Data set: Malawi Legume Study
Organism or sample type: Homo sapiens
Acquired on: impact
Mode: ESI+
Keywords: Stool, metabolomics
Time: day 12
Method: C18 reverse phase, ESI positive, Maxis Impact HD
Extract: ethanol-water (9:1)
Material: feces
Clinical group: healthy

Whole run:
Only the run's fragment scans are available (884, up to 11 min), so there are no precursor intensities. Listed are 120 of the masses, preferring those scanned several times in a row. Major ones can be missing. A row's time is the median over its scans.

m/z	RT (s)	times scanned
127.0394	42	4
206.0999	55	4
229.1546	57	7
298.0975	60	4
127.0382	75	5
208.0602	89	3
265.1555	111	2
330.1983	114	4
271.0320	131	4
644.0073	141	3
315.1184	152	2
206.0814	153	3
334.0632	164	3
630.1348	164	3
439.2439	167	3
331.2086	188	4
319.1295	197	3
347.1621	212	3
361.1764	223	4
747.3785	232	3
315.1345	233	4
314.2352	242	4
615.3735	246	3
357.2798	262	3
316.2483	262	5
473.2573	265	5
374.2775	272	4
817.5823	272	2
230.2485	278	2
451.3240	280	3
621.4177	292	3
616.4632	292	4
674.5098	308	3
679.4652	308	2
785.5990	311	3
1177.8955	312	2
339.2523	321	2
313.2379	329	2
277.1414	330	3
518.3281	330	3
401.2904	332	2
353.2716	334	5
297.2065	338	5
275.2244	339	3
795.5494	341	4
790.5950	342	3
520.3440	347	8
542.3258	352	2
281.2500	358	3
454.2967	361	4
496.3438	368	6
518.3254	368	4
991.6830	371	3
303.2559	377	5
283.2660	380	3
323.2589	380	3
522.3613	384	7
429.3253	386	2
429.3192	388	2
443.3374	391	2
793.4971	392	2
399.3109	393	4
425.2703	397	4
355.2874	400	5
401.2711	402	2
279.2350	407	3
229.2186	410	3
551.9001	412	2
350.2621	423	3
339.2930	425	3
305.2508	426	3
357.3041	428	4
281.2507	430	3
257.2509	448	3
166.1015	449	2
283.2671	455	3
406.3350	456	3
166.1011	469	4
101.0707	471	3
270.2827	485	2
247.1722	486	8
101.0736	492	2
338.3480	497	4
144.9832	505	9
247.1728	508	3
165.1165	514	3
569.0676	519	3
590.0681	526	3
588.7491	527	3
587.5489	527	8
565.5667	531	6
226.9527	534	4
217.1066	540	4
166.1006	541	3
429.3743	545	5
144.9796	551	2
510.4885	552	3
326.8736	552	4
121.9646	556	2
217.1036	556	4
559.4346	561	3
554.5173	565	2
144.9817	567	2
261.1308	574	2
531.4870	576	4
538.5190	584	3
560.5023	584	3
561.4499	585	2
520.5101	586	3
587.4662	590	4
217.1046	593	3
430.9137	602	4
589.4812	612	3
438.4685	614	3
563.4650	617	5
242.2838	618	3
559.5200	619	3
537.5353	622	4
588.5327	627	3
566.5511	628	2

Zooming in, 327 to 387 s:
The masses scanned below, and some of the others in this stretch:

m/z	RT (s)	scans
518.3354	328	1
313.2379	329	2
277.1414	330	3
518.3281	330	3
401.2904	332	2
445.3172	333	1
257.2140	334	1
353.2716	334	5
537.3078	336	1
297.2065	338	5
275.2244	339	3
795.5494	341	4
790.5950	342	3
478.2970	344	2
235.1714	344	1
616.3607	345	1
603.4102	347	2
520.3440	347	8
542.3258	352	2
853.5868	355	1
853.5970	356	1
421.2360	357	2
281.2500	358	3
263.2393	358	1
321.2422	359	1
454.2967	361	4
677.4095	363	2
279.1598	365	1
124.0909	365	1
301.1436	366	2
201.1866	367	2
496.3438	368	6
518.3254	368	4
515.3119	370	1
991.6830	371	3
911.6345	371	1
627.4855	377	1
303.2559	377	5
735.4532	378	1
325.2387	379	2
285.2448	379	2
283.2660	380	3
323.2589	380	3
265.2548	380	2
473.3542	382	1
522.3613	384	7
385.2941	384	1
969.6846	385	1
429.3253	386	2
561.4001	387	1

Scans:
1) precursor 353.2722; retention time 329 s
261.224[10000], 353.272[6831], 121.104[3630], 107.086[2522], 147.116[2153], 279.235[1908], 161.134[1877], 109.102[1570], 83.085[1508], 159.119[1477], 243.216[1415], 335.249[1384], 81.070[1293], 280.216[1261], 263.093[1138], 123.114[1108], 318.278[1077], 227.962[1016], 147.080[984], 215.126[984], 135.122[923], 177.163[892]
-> Fragments with one fitting formula: 109.102 C8H13+, 107.086 C8H11+, 83.085 C6H11+, 81.070 C6H9+.

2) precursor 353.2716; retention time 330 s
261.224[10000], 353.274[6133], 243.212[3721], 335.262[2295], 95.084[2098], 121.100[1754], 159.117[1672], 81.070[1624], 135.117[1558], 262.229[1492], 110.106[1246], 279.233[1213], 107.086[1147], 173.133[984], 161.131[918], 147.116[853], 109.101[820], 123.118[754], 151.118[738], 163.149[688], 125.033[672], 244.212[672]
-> Mass differences fit H2O to 335.262. Fragments with one fitting formula: 163.149 C12H19+, 135.117 C10H15+, 123.118 C9H15+, 107.086 C8H11+, 81.070 C6H9+.

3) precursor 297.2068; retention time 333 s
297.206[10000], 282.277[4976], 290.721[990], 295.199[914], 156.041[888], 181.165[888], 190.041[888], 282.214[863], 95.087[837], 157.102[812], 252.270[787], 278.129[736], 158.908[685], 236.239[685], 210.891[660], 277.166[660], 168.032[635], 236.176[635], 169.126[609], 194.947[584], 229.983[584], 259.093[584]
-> Tentative composition C17H29O4+. May be an in-source fragment.

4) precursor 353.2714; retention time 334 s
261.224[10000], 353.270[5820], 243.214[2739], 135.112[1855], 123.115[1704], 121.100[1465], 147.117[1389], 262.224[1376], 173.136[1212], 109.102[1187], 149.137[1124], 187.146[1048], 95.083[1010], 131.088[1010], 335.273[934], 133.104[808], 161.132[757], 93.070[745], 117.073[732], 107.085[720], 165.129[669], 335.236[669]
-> Tentative composition C21H37O4+.

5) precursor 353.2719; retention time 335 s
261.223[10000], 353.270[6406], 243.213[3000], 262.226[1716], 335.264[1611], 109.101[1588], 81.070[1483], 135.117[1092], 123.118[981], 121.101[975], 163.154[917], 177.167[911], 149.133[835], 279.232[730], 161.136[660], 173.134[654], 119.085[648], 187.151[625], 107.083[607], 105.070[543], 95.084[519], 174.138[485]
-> Ion formula C21H37O4+; adduct and structure open. This scan alone may not settle the call.
Peak assignments: m/z 81.070 C6H9+; m/z 105.070 C8H9+; m/z 109.101 C8H13+; m/z 119.085 C9H11+; m/z 121.101 C9H13+; m/z 135.117 C10H15+; m/z 149.133 C11H17+; m/z 261.223 C18H29O+ (C3H8O3 lost); m/z 279.232 C18H31O2+ (C3H6O2 lost); m/z 353.270 C21H37O4+ (precursor)

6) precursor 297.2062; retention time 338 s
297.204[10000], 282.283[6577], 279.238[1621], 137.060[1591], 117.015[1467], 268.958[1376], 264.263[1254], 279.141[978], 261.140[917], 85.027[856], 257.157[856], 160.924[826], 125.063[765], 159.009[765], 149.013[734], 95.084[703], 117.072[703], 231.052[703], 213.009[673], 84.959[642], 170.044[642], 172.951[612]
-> Tentative composition C15H30NaO4+. Another ion of the same compound would help confirm this.

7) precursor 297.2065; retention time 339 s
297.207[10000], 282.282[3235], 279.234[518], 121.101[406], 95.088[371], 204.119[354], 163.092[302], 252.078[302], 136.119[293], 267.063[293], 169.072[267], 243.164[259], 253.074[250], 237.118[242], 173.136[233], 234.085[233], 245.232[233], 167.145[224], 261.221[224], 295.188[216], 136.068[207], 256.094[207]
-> Fragments with one fitting formula: 121.101 C9H13+.

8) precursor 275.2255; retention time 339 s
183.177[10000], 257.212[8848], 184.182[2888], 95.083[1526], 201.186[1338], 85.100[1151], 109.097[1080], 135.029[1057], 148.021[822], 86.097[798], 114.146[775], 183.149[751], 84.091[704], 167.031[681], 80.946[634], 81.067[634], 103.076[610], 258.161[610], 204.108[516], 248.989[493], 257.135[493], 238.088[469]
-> Fragments with one fitting formula: 86.097 C5H12N+, 85.100 C6H13+.

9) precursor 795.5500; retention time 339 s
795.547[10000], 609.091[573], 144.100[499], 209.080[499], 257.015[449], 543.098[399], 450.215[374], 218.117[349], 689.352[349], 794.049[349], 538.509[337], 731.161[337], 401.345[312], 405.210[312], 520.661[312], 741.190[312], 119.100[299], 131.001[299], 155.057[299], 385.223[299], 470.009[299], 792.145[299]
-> Tentative composition C39H80NaO14+. Another ion of the same compound would help confirm this.

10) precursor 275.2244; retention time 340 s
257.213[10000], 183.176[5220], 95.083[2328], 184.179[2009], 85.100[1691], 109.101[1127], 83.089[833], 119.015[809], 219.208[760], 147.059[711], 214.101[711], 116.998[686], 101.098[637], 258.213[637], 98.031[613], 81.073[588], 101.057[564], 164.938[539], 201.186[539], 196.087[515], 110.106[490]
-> Tentative composition C15H31O4+. This scan alone may not settle the call.

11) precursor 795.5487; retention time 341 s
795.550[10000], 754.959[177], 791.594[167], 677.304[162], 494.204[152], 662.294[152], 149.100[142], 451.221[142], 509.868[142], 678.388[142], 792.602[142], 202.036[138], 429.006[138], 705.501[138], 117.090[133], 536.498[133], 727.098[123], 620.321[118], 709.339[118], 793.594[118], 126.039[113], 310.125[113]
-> Tentative composition C39H80NaO14+. Another ion of the same compound would help confirm this.

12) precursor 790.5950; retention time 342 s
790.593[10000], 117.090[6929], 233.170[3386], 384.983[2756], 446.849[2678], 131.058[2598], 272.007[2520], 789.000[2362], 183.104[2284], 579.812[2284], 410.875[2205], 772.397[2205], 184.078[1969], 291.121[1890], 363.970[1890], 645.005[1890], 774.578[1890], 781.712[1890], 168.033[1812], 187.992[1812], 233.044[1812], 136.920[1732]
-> Tentative composition C39H84NO14+. Another ion of the same compound would help confirm this. Some main peaks are unassigned, so the spectrum may be mixed.

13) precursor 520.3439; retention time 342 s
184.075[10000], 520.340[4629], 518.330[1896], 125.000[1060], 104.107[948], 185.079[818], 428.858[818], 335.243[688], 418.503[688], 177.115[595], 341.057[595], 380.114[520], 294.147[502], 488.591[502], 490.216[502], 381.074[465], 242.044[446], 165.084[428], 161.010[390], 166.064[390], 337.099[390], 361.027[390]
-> Ion C26H51NO7P+, likely [M+H]+ of C26H50NO7P; structure open. Likely class: Glycerophospholipids. This scan alone may not settle the call.
Peak assignments: m/z 104.107 C5H14NO+; m/z 125.000 C2H6O4P+; m/z 294.147 C12H25NO5P+; m/z 520.340 C26H51NO7P+ (precursor)

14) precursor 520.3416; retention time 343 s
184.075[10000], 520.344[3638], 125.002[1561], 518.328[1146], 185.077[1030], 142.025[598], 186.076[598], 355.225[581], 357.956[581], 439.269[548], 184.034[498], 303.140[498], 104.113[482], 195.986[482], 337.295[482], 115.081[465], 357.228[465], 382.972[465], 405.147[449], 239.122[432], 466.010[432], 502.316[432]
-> Tentatively the lipid LPC 18:2 (C26H50NO7P, [M+H]+).
Peak assignments: m/z 142.025 C2H9NO4P+; m/z 184.075 C12H10NO+; m/z 186.076 C8H12NO4+; m/z 520.344 C26H51NO7P+ (precursor)

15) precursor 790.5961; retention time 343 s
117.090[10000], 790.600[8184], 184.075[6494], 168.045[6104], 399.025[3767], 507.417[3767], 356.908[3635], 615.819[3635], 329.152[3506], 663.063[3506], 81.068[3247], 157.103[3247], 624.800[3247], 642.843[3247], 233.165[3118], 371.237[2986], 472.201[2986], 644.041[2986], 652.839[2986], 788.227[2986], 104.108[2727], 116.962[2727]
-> Fragments with one fitting formula: 104.108 C5H14NO+.

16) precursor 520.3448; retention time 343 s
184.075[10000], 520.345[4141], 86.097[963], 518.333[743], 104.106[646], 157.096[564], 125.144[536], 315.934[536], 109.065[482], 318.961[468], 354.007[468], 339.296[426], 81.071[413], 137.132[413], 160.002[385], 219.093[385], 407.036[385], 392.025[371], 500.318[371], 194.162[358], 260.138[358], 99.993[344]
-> Tentatively the lipid LPC 18:2 (C26H50NO7P, [M+H]+). This scan alone may not settle the call.
Peak assignments: m/z 81.071 C6H9+; m/z 86.097 C5H12N+; m/z 109.065 C7H9O+; m/z 137.132 C10H17+; m/z 184.075 C12H10NO+; m/z 520.345 C26H51NO7P+ (precursor)

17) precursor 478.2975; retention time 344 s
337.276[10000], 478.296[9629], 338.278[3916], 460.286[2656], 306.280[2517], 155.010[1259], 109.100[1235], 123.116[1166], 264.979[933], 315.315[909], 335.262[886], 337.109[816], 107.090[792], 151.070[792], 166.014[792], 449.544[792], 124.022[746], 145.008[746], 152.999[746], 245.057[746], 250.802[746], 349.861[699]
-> Tentatively the lipid LPE 18:2 (C23H44NO7P, [M+H]+). This scan alone may not settle the call.
Peak assignments: m/z 109.100 C8H13+; m/z 123.116 C9H15+; m/z 155.010 C3H8O5P+; m/z 166.014 C7H4NO4+; m/z 245.057 C10H14O5P+; m/z 306.280 C20H36NO+ (C3H9O6P lost); m/z 337.276 C21H37O3+ (C2H8NO4P lost); m/z 460.286 C23H43NO6P+ (H2O lost); m/z 478.296 C23H45NO7P+ (precursor)

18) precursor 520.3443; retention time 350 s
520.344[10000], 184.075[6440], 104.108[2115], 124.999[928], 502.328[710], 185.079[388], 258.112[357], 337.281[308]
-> Tentatively the lipid LPC 18:2 (C26H50NO7P, [M+H]+). This scan alone may not settle the call.
Peak assignments: m/z 502.328 C26H49NO6P+ (H2O lost); m/z 520.344 C26H51NO7P+ (precursor)

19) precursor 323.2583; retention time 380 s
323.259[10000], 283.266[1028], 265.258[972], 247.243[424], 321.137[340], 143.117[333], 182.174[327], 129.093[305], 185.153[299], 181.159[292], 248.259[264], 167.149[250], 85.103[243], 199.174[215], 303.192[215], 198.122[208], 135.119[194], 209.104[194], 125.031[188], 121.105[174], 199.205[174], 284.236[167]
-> Tentative composition C20H35O3+.

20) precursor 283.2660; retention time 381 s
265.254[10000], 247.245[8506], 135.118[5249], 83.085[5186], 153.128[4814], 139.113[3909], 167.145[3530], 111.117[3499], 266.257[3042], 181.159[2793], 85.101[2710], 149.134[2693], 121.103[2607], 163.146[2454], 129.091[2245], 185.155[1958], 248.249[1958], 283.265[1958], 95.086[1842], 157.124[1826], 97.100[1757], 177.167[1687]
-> Ion formula C18H35O2+; adduct and structure open. This scan alone may not settle the call.

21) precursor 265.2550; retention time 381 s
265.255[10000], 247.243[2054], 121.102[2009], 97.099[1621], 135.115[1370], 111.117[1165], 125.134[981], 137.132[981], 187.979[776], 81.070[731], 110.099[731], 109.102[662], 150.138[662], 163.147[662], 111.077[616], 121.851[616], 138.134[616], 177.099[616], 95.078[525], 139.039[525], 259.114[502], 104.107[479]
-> Mass differences fit H2O to 247.243. Fragments with one fitting formula: 125.134 C9H17+, 121.102 C9H13+, 109.102 C8H13+.

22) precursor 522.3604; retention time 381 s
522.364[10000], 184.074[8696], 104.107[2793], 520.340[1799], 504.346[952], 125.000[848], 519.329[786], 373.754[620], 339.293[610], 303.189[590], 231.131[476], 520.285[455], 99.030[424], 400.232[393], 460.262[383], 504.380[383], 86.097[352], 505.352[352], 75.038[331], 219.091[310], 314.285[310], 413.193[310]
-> Fragments with one fitting formula: 104.107 C5H14NO+. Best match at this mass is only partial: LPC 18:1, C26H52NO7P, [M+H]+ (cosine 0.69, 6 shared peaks).

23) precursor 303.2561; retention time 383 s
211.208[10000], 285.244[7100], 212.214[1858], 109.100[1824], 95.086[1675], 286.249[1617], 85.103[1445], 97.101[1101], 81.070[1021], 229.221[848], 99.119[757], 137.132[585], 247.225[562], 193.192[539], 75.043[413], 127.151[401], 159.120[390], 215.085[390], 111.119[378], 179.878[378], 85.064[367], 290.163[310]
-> Tentatively the lipid MG 14:0 (C17H34O4, [M+H]+).
Peak assignments: m/z 75.043 C3H7O2+; m/z 81.070 C6H9+; m/z 95.086 C7H11+; m/z 97.101 C7H13+; m/z 109.100 C8H13+; m/z 137.132 C10H17+; m/z 247.225 C14H31O3+ (C3H4O lost); m/z 285.244 C17H33O3+ (H2O lost)

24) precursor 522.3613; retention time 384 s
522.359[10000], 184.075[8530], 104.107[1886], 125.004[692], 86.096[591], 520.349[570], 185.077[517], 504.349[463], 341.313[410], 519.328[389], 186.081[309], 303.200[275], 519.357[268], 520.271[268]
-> Fragments with one fitting formula: 104.107 C5H14NO+, 86.096 C5H12N+.

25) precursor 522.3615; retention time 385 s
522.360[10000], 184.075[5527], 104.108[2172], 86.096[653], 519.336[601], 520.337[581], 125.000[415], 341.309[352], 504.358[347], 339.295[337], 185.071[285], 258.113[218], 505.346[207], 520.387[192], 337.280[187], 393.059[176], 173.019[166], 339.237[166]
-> Fragments with one fitting formula: 104.108 C5H14NO+, 86.096 C5H12N+.

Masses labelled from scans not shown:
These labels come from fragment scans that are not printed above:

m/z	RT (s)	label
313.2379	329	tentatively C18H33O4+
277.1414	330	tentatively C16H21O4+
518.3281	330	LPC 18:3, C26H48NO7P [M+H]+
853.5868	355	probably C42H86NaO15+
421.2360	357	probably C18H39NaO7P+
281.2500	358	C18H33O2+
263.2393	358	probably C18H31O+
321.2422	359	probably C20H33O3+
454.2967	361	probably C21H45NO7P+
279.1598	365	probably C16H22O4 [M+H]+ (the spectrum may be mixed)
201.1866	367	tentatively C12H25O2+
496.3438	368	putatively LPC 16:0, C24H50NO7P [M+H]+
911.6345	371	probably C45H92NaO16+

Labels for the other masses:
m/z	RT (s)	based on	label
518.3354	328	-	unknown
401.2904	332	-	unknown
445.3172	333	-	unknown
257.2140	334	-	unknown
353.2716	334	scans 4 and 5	tentatively C21H37O4+
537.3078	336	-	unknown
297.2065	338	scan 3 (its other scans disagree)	tentatively C17H29O4+
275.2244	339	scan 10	tentatively C15H31O4+
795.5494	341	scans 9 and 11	tentatively C39H80NaO14+
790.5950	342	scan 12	tentatively C39H84NO14+ (the spectrum may be mixed)
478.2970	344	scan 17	tentatively LPE 18:2, C23H44NO7P [M+H]+
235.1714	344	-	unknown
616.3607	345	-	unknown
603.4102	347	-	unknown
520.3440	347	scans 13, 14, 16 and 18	tentatively LPC 18:2, C26H50NO7P [M+H]+
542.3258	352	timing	probably [M+Na]+ of the molecule that gives 520.3440 (tentatively LPC 18:2)
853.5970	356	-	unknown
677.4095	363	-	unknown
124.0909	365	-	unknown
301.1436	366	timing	probably [M+Na]+ of the molecule that gives 279.1598 (C16H22O4)
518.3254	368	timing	probably [M+Na]+ of the molecule that gives 496.3438 (putatively LPC 16:0)
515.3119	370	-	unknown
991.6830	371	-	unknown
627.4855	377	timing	probably [2M+Na]+ of the molecule that gives 303.2559 (tentatively MG 14:0)
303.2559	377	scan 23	tentatively MG 14:0, C17H34O4 [M+H]+
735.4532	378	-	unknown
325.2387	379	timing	probably [M+Na]+ of the molecule that gives 303.2559 (tentatively MG 14:0)
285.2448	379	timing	probably [M+H-H2O]+ of the molecule that gives 303.2559 (tentatively MG 14:0)
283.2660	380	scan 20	probably C18H35O2+
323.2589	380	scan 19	tentatively C20H35O3+
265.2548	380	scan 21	unknown
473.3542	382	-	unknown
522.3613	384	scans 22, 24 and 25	unknown
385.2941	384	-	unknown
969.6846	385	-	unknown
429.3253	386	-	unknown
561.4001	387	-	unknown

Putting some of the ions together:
- At 347 s, 2 masses probably come from one molecule, tentatively LPC 18:2 (C26H50NO7P): 520.3440 [M+H]+ and 542.3258 [M+Na]+.
- At 365 s, 2 masses probably come from one molecule, C16H22O4: 279.1598 [M+H]+ and 301.1436 [M+Na]+.
- At 368 s, 2 masses probably come from one molecule, putatively LPC 16:0 (C24H50NO7P): 496.3438 [M+H]+ and 518.3254 [M+Na]+.
- At 377 s, 4 masses probably come from one molecule, tentatively MG 14:0 (C17H34O4): 303.2559 [M+H]+, 325.2387 [M+Na]+, 285.2448 [M+H-H2O]+ and 627.4855 [2M+Na]+.